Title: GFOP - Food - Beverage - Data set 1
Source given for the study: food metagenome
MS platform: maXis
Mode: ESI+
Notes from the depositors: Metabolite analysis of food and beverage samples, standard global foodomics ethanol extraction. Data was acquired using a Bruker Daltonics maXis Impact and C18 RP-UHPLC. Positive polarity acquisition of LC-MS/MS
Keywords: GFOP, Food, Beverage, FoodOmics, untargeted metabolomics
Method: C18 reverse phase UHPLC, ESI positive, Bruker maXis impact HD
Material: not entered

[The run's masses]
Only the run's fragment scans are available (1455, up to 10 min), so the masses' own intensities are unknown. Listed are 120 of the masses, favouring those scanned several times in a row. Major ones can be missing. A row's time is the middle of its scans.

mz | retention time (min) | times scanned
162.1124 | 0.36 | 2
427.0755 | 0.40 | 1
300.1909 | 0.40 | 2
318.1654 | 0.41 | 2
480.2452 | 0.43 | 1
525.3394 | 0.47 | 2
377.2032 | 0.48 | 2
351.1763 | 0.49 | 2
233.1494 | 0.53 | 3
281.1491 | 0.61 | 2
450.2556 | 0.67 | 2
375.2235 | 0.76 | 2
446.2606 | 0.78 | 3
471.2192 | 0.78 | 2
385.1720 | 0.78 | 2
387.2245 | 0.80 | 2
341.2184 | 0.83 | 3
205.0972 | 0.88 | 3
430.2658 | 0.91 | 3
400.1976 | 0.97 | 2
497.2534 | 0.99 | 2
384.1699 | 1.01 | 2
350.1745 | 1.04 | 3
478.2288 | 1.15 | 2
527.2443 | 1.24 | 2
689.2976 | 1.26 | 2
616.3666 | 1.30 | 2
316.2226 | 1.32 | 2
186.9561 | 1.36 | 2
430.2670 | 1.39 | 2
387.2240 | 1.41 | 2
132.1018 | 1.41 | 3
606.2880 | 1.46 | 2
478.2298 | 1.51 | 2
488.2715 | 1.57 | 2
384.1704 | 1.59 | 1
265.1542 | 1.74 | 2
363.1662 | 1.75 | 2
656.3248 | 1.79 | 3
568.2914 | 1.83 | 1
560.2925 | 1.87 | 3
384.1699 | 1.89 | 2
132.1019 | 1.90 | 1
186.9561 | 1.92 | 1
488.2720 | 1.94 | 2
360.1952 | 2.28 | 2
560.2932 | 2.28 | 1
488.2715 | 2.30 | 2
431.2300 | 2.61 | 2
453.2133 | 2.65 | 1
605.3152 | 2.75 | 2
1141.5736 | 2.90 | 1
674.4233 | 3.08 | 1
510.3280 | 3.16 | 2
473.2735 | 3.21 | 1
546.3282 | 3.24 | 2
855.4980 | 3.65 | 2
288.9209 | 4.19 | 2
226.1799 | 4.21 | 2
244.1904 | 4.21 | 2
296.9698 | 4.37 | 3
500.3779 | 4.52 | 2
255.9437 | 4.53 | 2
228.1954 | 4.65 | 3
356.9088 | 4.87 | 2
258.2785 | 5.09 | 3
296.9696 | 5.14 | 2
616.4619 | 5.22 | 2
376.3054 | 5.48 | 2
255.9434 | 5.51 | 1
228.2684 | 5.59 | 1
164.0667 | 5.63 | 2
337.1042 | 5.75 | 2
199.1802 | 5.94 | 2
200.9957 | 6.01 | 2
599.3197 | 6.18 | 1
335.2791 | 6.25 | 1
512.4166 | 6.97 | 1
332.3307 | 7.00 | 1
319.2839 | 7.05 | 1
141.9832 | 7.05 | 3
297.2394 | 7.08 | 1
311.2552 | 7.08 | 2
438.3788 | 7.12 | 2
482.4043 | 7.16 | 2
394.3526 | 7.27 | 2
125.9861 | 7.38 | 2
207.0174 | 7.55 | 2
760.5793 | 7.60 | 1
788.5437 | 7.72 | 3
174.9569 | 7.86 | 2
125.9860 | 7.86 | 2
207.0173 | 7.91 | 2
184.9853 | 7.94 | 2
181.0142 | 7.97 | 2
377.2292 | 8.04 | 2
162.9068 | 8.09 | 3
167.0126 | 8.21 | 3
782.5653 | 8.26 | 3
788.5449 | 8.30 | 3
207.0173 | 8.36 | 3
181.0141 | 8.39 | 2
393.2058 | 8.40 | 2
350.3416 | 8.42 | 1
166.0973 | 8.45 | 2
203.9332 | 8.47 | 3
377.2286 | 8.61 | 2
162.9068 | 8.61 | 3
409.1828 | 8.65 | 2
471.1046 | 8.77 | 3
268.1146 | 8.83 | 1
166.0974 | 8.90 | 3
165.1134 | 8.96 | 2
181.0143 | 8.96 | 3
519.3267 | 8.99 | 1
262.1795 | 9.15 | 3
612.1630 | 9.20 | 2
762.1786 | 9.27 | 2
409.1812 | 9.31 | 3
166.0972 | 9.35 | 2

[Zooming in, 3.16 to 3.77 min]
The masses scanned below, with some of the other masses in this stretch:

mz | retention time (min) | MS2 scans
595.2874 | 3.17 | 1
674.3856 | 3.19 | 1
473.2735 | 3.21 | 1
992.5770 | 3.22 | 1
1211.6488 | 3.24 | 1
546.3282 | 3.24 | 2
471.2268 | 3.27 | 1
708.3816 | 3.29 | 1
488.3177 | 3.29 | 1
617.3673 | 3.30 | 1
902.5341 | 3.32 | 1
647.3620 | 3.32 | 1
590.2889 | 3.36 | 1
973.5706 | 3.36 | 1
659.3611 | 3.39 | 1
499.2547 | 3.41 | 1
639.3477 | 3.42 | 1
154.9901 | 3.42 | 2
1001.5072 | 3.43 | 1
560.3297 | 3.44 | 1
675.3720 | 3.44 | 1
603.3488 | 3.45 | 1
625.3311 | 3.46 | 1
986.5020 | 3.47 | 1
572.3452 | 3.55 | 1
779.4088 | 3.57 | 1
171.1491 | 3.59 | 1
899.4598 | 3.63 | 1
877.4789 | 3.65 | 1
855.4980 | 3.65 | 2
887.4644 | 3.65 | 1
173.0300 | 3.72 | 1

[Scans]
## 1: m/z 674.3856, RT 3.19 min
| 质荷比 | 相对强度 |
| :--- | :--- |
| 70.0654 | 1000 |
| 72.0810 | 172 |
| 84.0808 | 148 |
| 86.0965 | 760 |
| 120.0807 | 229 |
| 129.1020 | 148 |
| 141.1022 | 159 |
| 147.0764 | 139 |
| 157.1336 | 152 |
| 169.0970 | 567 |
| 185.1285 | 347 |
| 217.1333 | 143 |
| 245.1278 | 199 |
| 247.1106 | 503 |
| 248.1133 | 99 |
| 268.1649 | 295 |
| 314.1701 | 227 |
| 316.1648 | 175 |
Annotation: By mass alone: 169.0970 C8H13N2O2+, 157.1336 C8H17N2O+, 147.0764 C5H11N2O3+, 141.1022 C7H13N2O+, 129.1020 C6H13N2O+, 120.0807 C8H10N+, 86.0965 C5H12N+, 84.0808 C5H10N+, 72.0810 C4H10N+, 70.0654 C4H8N+.

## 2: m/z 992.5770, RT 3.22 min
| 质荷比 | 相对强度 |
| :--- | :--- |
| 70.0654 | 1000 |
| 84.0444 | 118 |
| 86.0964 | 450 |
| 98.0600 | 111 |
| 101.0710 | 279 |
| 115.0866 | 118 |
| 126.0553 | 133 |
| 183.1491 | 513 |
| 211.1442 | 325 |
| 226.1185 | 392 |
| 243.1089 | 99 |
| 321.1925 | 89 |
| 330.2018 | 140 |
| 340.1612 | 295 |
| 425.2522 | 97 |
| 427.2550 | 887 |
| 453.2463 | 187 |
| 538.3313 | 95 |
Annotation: Tentatively CCC(C)C(NC(=O)C(CC(N)=O)NC(=O)C(CCC(N)=O)NC(=O)C1CCCN1C(=O)C(N)CC(C)C)C(=O)N1CCCC1C(=O)N1CCCC1C(=O)NC(CC(C)C)C(=O)NC(C(=O)O)C(C)O or a related isomer (C46H77N11O13, [M+H]+).
Assigned peaks: 330.2018 C15H28N3O5+; 321.1925 C16H25N4O3+; 243.1089 C9H15N4O4+; 226.1185 C10H16N3O3+; 211.1442 C11H19N2O2+; 183.1491 C10H19N2O+; 126.0553 C6H8NO2+; 115.0866 C5H11N2O+; 101.0710 C4H9N2O+; 98.0600 C5H8NO+; 86.0964 C5H12N+; 84.0444 C4H6NO+; 70.0654 C4H8N+

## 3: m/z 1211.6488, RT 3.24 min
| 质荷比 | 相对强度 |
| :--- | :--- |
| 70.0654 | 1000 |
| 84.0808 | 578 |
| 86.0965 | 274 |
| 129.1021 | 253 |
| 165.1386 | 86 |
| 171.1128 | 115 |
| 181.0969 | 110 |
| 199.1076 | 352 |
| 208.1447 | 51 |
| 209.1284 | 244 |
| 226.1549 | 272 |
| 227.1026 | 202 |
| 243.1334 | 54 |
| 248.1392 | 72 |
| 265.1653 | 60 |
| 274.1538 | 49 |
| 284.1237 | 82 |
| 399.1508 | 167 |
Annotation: By mass alone: 171.1128 C8H15N2O2+, 165.1386 C10H17N2+, 129.1021 C6H13N2O+, 86.0965 C5H12N+, 84.0808 C5H10N+, 70.0654 C4H8N+.

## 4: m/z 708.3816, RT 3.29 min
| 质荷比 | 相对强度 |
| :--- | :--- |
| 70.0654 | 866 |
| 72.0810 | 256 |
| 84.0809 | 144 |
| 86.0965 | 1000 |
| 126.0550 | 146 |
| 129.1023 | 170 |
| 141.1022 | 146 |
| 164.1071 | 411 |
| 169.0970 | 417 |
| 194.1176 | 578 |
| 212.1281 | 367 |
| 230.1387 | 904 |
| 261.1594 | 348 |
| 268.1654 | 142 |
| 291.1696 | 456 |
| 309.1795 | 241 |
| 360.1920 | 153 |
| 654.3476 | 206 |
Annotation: By mass alone: 169.0970 C8H13N2O2+, 164.1071 C10H14NO+, 141.1022 C7H13N2O+, 129.1023 C6H13N2O+, 126.0550 C6H8NO2+, 86.0965 C5H12N+, 84.0809 C5H10N+, 72.0810 C4H10N+, 70.0654 C4H8N+.

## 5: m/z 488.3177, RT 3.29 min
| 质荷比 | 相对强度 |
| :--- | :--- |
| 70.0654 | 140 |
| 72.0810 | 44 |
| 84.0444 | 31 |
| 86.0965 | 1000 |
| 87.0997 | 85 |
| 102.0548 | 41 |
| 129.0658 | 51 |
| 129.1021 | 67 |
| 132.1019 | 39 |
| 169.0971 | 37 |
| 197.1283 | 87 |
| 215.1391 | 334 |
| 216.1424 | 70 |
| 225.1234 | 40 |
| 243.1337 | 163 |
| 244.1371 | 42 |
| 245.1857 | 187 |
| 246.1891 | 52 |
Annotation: By mass alone: 129.1021 C6H13N2O+, 129.0658 C5H9N2O2+, 86.0965 C5H12N+, 70.0654 C4H8N+.

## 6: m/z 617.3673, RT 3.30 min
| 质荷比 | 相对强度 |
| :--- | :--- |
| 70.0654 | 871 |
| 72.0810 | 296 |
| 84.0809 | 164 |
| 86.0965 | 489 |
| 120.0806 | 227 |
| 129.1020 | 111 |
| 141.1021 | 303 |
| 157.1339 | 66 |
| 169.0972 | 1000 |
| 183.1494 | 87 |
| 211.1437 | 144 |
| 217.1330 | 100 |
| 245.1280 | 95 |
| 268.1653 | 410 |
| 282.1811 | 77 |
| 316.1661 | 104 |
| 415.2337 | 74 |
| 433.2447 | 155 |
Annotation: By mass alone: 169.0972 C8H13N2O2+, 157.1339 C8H17N2O+, 141.1021 C7H13N2O+, 129.1020 C6H13N2O+, 120.0806 C8H10N+, 86.0965 C5H12N+, 84.0809 C5H10N+, 72.0810 C4H10N+, 70.0654 C4H8N+.

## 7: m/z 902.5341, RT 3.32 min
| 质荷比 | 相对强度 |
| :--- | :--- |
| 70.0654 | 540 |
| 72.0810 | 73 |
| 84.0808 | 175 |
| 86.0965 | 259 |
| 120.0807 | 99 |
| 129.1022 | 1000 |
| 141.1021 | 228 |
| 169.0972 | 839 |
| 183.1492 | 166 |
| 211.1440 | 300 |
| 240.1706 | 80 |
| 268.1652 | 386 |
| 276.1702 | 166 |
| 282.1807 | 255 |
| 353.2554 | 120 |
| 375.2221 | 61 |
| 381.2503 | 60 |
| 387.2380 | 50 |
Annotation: By mass alone: 169.0972 C8H13N2O2+, 141.1021 C7H13N2O+, 129.1022 C6H13N2O+, 120.0807 C8H10N+, 86.0965 C5H12N+, 84.0808 C5H10N+, 72.0810 C4H10N+, 70.0654 C4H8N+.

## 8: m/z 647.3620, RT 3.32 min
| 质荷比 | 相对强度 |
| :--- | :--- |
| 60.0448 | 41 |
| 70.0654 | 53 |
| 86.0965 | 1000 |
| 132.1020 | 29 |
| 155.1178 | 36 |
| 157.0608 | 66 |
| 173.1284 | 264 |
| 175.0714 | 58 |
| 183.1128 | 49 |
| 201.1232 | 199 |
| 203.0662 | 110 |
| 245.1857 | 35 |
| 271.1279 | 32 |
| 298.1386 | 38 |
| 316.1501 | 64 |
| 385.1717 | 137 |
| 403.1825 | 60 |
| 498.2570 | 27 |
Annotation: Tentatively CCC(C)C(NC(=O)C(CC(=O)O)NC(=O)C(N)CO)C(=O)NC(CO)C(=O)NC(CC(C)C)C(=O)NC(CC(C)C)C(=O)O or a related isomer (C28H50N6O11, [M+H]+).
Assigned peaks: 403.1825 C16H27N4O8+; 316.1501 C13H22N3O6+; 203.0662 C7H11N2O5+; 201.1232 C9H17N2O3+; 183.1128 C9H15N2O2+; 175.0714 C6H11N2O4+; 173.1284 C8H17N2O2+; 157.0608 C6H9N2O3+; 86.0965 C5H12N+; 70.0654 C4H8N+; 60.0448 C2H6NO+

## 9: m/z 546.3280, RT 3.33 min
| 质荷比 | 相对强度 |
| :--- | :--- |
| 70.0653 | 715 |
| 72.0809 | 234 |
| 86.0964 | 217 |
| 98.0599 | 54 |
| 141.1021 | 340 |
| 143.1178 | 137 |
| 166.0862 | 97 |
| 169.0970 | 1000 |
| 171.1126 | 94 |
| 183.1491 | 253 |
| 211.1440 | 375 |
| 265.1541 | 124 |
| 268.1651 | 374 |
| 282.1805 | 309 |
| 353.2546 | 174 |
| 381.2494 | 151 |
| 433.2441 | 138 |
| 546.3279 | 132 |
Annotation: Tentatively CCC(C)C(N)C(=O)N1CCCC1C(=O)NC(C)C(=O)NC(C(=O)NC(Cc1ccccc1)C(=O)O)C(C)C or a related isomer (C28H43N5O6, [M+H]+).
Assigned peaks: 546.3279 C28H44N5O6+ (precursor); 433.2441 C22H33N4O5+; 381.2494 C19H33N4O4+; 353.2546 C18H33N4O3+; 282.1805 C14H24N3O3+; 268.1651 C13H22N3O3+; 265.1541 C14H21N2O3+; 211.1440 C11H19N2O2+; 183.1491 C10H19N2O+; 171.1126 C8H15N2O2+; 169.0970 C8H13N2O2+; 166.0862 C9H12NO2+; 143.1178 C7H15N2O+; 141.1021 C7H13N2O+; 98.0599 C5H8NO+; 86.0964 C5H12N+; 72.0809 C4H10N+; 70.0653 C4H8N+
Structure candidates for C28H43N5O6 [M+H]+, most likely first: CCC(C)C(N)C(=O)N1CCCC1C(=O)NC(C)C(=O)NC(C(=O)NC(Cc1ccccc1)C(=O)O)C(C)C, p=0.41; CC(C)CC(N)C(=O)N1CCCC1C(=O)NC(C)C(=O)NC(C(=O)NC(Cc1ccccc1)C(=O)O)C(C)C (in silico), p=0.04; not listed, p=0.55

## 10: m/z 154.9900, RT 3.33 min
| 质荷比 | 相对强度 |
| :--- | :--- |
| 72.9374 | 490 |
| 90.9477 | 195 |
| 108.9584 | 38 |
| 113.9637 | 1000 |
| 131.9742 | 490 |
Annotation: Reads as inorganic or metal-containing ion.

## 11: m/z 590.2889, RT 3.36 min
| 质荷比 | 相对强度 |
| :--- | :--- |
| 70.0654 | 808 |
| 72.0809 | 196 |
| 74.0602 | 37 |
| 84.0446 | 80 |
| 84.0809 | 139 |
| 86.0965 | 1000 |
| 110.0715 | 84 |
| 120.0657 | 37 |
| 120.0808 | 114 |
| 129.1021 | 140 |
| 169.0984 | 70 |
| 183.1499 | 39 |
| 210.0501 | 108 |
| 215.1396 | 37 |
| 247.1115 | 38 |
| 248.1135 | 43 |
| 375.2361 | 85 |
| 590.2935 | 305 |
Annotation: By mass alone: 129.1021 C6H13N2O+, 120.0808 C8H10N+, 110.0715 C5H8N3+, 86.0965 C5H12N+, 84.0809 C5H10N+, 84.0446 C4H6NO+, 72.0809 C4H10N+, 70.0654 C4H8N+.

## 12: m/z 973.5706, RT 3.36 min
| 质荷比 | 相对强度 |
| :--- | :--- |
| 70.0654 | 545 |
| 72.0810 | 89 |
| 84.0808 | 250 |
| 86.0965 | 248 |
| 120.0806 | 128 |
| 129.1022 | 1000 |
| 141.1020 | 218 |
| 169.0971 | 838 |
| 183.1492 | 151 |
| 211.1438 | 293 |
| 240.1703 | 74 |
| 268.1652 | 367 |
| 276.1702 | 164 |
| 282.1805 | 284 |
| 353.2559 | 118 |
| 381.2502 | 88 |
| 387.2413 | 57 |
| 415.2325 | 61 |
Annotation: By mass alone: 169.0971 C8H13N2O2+, 141.1020 C7H13N2O+, 129.1022 C6H13N2O+, 120.0806 C8H10N+, 86.0965 C5H12N+, 84.0808 C5H10N+, 72.0810 C4H10N+, 70.0654 C4H8N+.

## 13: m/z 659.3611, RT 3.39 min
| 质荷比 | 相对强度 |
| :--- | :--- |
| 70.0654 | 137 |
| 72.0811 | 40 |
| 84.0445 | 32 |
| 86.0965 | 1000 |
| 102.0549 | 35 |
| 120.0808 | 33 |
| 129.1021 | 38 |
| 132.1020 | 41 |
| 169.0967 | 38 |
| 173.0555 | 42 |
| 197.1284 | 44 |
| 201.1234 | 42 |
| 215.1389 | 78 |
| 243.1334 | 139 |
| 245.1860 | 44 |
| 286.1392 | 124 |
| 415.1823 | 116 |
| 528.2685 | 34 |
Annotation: Tentative composition C29H51N6O11+. This spectrum alone may not be enough to confirm it.
Assigned peaks: 415.1823 C17H27N4O8+; 286.1392 C12H20N3O5+; 245.1860 C12H25N2O3+; 243.1334 C11H19N2O4+; 215.1389 C10H19N2O3+; 201.1234 C9H17N2O3+; 197.1284 C10H17N2O2+; 173.0555 C6H9N2O4+; 132.1020 C6H14NO2+; 86.0965 C5H12N+; 72.0811 C4H10N+; 70.0654 C4H8N+

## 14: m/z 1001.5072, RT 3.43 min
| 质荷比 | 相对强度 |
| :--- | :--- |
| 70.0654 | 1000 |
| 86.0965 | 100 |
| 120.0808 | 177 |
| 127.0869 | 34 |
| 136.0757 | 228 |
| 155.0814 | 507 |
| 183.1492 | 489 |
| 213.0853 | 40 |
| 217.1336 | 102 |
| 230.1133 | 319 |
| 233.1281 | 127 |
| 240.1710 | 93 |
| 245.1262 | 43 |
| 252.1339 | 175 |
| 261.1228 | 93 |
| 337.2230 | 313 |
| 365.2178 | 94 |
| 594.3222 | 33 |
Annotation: Tentatively CCC(C)C(NC(=O)C1CCCN1C(=O)CNC(=O)C1CCCN1C(=O)C(Cc1ccccc1)NC(=O)C1CCCN1C(=O)C(N)Cc1ccc(O)cc1)C(=O)N1CCCC1C(=O)NC(CC(N)=O)C(=O)O or a related isomer (C50H68N10O12, [M+H]+).
Assigned peaks: 261.1228 C14H17N2O3+; 252.1339 C12H18N3O3+; 245.1262 C10H13N8+; 240.1710 C12H22N3O2+; 233.1281 C13H17N2O2+; 230.1133 C9H16N3O4+; 217.1336 C13H17N2O+; 183.1492 C10H19N2O+; 155.0814 C7H11N2O2+; 136.0757 C8H10NO+; 120.0808 C8H10N+; 86.0965 C5H12N+; 70.0654 C4H8N+
Structure candidates for C50H68N10O12 [M+H]+, most likely first: CCC(C)C(NC(=O)C1CCCN1C(=O)CNC(=O)C1CCCN1C(=O)C(Cc1ccccc1)NC(=O)C1CCCN1C(=O)C(N)Cc1ccc(O)cc1)C(=O)N1CCCC1C(=O)NC(CC(N)=O)C(=O)O, p=0.41; not listed, p=0.59

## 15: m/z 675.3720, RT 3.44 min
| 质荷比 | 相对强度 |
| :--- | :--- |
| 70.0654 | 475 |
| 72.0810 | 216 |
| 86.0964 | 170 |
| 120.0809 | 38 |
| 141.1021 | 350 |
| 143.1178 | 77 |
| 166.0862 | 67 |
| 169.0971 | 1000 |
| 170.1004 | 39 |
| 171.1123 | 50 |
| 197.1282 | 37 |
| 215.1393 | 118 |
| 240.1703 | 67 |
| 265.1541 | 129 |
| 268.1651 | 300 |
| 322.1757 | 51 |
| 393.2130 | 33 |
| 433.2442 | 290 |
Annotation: By mass alone: 169.0971 C8H13N2O2+, 143.1178 C7H15N2O+, 141.1021 C7H13N2O+, 86.0964 C5H12N+, 72.0810 C4H10N+, 70.0654 C4H8N+.

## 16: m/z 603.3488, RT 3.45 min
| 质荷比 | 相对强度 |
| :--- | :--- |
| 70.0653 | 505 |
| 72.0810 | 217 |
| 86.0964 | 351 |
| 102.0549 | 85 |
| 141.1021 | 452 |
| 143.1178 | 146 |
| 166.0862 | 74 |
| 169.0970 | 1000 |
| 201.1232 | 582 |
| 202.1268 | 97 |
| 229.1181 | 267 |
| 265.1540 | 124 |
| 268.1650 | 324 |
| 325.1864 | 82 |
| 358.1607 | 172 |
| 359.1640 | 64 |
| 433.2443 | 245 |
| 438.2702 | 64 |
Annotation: By mass alone: 169.0970 C8H13N2O2+, 143.1178 C7H15N2O+, 141.1021 C7H13N2O+, 102.0549 C4H8NO2+, 86.0964 C5H12N+, 72.0810 C4H10N+, 70.0653 C4H8N+.

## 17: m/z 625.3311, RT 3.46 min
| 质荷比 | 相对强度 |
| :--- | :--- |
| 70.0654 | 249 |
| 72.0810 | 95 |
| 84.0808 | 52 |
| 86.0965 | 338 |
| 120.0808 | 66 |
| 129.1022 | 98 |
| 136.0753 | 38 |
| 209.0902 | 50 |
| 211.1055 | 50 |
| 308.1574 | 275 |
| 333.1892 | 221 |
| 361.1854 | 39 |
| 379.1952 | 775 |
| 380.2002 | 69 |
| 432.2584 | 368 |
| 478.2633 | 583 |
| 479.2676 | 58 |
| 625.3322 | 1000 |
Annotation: By mass alone: 129.1022 C6H13N2O+, 120.0808 C8H10N+, 86.0965 C5H12N+, 84.0808 C5H10N+, 72.0810 C4H10N+, 70.0654 C4H8N+.

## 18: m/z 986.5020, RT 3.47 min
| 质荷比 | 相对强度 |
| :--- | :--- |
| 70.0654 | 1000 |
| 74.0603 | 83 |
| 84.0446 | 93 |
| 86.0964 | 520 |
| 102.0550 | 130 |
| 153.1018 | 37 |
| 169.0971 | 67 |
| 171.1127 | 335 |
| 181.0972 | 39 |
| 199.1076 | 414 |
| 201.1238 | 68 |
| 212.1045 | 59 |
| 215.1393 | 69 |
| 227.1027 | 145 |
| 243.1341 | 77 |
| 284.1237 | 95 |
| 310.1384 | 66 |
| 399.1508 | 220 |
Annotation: By mass alone: 171.1127 C8H15N2O2+, 169.0971 C8H13N2O2+, 102.0550 C4H8NO2+, 86.0964 C5H12N+, 84.0446 C4H6NO+, 74.0603 C3H8NO+, 70.0654 C4H8N+.

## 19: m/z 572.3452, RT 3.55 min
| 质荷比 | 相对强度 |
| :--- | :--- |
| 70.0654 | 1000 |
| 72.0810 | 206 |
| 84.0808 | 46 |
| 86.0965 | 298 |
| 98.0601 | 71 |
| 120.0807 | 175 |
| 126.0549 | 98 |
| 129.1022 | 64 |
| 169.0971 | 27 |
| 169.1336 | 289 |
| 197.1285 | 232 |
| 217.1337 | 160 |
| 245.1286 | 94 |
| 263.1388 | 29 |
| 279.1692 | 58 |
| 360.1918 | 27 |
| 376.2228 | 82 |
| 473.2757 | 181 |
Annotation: Tentatively CC(C)CC(NC(=O)C(Cc1ccccc1)NC(=O)C1CCCN1C(=O)C1CCCN1C(=O)C(N)C(C)C)C(=O)O or a related isomer (C30H45N5O6, [M+H]+).
Assigned peaks: 473.2757 C25H37N4O5+; 376.2228 C20H30N3O4+; 245.1286 C14H17N2O2+; 217.1337 C13H17N2O+; 197.1285 C10H17N2O2+; 169.1336 C9H17N2O+; 129.1022 C6H13N2O+; 126.0549 C6H8NO2+; 120.0807 C8H10N+; 98.0601 C5H8NO+; 86.0965 C5H12N+; 84.0808 C5H10N+; 72.0810 C4H10N+; 70.0654 C4H8N+

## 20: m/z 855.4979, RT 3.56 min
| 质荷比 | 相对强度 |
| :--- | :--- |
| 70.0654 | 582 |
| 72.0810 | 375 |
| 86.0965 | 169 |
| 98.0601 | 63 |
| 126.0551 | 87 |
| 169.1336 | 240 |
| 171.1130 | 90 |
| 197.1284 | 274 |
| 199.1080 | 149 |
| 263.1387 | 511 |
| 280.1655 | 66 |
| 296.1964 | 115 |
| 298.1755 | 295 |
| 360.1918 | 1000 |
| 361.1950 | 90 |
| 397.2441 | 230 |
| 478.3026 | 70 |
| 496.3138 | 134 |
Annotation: Tentatively CC(C)C(NC(=O)C(NC(=O)C1CCCN1C(=O)C(N)C(C)O)C(C)C)C(=O)NC(C(=O)N1CCCC1C(=O)N1CCCC1C(=O)NC(Cc1ccccc1)C(=O)O)C(C)C or a related isomer (C43H66N8O10, [M+H]+). Likely class: Polypeptides.
Assigned peaks: 298.1755 C14H24N3O4+; 296.1964 C15H26N3O3+; 280.1655 C14H22N3O3+; 263.1387 C14H19N2O3+; 199.1080 C9H15N2O3+; 197.1284 C10H17N2O2+; 171.1130 C8H15N2O2+; 169.1336 C9H17N2O+; 126.0551 C6H8NO2+; 98.0601 C5H8NO+; 86.0965 C5H12N+; 72.0810 C4H10N+; 70.0654 C4H8N+

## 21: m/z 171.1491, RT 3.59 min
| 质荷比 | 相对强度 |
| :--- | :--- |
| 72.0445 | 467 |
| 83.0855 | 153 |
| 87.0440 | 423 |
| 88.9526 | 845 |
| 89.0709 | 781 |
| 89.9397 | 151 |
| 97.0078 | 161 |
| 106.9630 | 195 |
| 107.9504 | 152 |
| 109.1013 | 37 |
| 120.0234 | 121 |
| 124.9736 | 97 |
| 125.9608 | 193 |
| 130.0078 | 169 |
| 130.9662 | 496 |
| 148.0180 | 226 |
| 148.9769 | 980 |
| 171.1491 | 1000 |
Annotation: Ion C9H19N2O+, likely [M+H]+ of C9H18N2O; structure open. Some main peaks are unassigned, so the spectrum may be mixed.

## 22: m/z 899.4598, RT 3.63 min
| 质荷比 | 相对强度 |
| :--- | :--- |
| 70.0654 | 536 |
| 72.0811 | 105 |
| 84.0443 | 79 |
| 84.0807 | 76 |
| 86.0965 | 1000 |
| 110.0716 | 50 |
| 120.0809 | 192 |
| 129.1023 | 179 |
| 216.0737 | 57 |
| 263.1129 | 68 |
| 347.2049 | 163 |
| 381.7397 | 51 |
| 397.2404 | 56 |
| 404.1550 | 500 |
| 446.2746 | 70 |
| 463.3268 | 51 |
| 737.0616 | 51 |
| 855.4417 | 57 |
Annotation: Elutes with scan 20, and together they fit one molecule, C43H66N8O10, as [M+H]+ there and [M+2Na-H]+ here. From this scan alone: By mass alone: 129.1023 C6H13N2O+, 120.0809 C8H10N+, 86.0965 C5H12N+, 84.0807 C5H10N+, 84.0443 C4H6NO+, 72.0811 C4H10N+, 70.0654 C4H8N+.

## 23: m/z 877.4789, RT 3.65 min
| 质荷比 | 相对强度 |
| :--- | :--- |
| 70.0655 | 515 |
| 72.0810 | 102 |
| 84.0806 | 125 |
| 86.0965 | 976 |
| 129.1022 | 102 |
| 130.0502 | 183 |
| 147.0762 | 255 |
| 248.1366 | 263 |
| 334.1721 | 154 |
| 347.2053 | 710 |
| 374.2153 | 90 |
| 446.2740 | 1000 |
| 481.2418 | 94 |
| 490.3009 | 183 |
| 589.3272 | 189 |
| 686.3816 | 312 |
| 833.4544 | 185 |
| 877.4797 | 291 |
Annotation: Comes out with scan 20, and the two masses fit one molecule, C43H66N8O10, as [M+H]+ there and [M+Na]+ here. So this ion is probably C43H66N8NaO10+.
Assigned peaks: 877.4797 C43H66N8NaO10+ (precursor); 686.3816 C40H52N3O7+; 334.1721 C12H24N5O6+; 248.1366 C11H19N3NaO2+; 147.0762 C5H11N2O3+; 130.0502 C5H8NO3+; 129.1022 C6H13N2O+; 86.0965 C5H12N+; 84.0806 C5H10N+; 72.0810 C4H10N+; 70.0655 C4H8N+
Structure candidates for C43H66N8O10 [M+Na]+, most likely first: CC(C)C(NC(=O)C(NC(=O)C1CCCN1C(=O)C(N)C(C)O)C(C)C)C(=O)NC(C(=O)N1CCCC1C(=O)N1CCCC1C(=O)NC(Cc1ccccc1)C(=O)O)C(C)C, p=0.30; not listed, p=0.70

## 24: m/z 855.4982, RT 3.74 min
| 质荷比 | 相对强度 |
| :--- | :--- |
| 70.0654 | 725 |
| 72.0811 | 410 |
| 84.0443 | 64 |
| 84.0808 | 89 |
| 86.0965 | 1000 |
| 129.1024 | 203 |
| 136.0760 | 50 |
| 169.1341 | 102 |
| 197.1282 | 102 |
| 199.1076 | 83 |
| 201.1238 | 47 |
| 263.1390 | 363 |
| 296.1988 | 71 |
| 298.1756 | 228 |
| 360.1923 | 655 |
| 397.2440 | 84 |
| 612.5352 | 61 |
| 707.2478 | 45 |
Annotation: Ion C43H67N8O10+, likely [M+H]+ of C43H66N8O10; structure open. Likely class: Polypeptides. This scan alone may not settle the call.
Assigned peaks: 298.1756 C14H24N3O4+; 263.1390 C14H19N2O3+; 201.1238 C9H17N2O3+; 199.1076 C9H15N2O3+; 197.1282 C10H17N2O2+; 169.1341 C9H17N2O+; 136.0760 C8H10NO+; 129.1024 C6H13N2O+; 86.0965 C5H12N+; 84.0808 C5H10N+; 84.0443 C4H6NO+; 72.0811 C4H10N+; 70.0654 C4H8N+
Structure candidates for C43H66N8O10 [M+H]+, most likely first: CC(C)C(NC(=O)C(NC(=O)C1CCCN1C(=O)C(N)C(C)O)C(C)C)C(=O)NC(C(=O)N1CCCC1C(=O)N1CCCC1C(=O)NC(Cc1ccccc1)C(=O)O)C(C)C, p=0.41; not listed, p=0.59

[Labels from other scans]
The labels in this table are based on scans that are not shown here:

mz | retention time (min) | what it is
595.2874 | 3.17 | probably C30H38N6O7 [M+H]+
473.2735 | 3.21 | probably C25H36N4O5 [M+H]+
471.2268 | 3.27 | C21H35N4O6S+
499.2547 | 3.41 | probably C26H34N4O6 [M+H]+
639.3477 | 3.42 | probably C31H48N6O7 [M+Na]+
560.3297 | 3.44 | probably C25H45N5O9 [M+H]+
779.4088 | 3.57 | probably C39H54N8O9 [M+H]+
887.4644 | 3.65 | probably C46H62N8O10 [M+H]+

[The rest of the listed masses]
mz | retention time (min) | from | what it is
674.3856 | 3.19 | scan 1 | no label
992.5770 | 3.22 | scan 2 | tentatively CCC(C)C(NC(=O)C(CC(N)=O)NC(=O)C(CCC(N)=O)NC(=O)C1CCCN1C(=O)C(N)CC(C)C)C(=O)N1CCCC1C(=O)N1CCCC1C(=O)NC(CC(C)C)C(=O)NC(C(=O)O)C(C)O or an isomer, C46H77N11O13 [M+H]+
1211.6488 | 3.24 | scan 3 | no label
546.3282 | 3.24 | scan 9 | tentatively CCC(C)C(N)C(=O)N1CCCC1C(=O)NC(C)C(=O)NC(C(=O)NC(Cc1ccccc1)C(=O)O)C(C)C or an isomer, C28H43N5O6 [M+H]+
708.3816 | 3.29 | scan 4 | no label
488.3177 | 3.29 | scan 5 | no label
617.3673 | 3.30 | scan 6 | no label
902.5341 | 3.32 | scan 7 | no label
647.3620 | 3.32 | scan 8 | tentatively CCC(C)C(NC(=O)C(CC(=O)O)NC(=O)C(N)CO)C(=O)NC(CO)C(=O)NC(CC(C)C)C(=O)NC(CC(C)C)C(=O)O or an isomer, C28H50N6O11 [M+H]+
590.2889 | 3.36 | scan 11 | no label
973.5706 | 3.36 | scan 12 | no label
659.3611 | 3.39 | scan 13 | tentatively C29H51N6O11+
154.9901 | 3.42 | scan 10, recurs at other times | probably an inorganic or metal-containing ion (perhaps background, or a peak's tail)
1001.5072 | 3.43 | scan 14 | tentatively CCC(C)C(NC(=O)C1CCCN1C(=O)CNC(=O)C1CCCN1C(=O)C(Cc1ccccc1)NC(=O)C1CCCN1C(=O)C(N)Cc1ccc(O)cc1)C(=O)N1CCCC1C(=O)NC(CC(N)=O)C(=O)O or an isomer, C50H68N10O12 [M+H]+
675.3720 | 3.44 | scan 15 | no label
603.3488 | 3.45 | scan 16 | no label
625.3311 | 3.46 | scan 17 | no label
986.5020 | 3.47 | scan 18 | no label
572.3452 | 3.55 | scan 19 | tentatively CC(C)CC(NC(=O)C(Cc1ccccc1)NC(=O)C1CCCN1C(=O)C1CCCN1C(=O)C(N)C(C)C)C(=O)O or an isomer, C30H45N5O6 [M+H]+
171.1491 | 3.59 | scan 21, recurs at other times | probably C9H18N2O [M+H]+ (the spectrum may be mixed) (perhaps background, or a peak's tail)
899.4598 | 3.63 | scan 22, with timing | probably [M+2Na-H]+ of the molecule that gives 855.4980 (C43H66N8O10)
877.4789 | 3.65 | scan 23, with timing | probably [M+Na]+ of the molecule that gives 855.4980 (C43H66N8O10)
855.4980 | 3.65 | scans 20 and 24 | tentatively CC(C)C(NC(=O)C(NC(=O)C1CCCN1C(=O)C(N)C(C)O)C(C)C)C(=O)NC(C(=O)N1CCCC1C(=O)N1CCCC1C(=O)NC(Cc1ccccc1)C(=O)O)C(C)C or an isomer, C43H66N8O10 [M+H]+
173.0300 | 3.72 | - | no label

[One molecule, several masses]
- At 3.65 min, 3 masses probably come from one molecule, tentatively CC(C)C(NC(=O)C(NC(=O)C1CCCN1C(=O)C(N)C(C)O)C(C)C)C(=O)NC(C(=O)N1CCCC1C(=O)N1CCCC1C(=O)NC(Cc1ccccc1)C(=O)O)C(C)C or an isomer (C43H66N8O10): 855.4980 [M+H]+, 877.4789 [M+Na]+ and 899.4598 [M+2Na-H]+.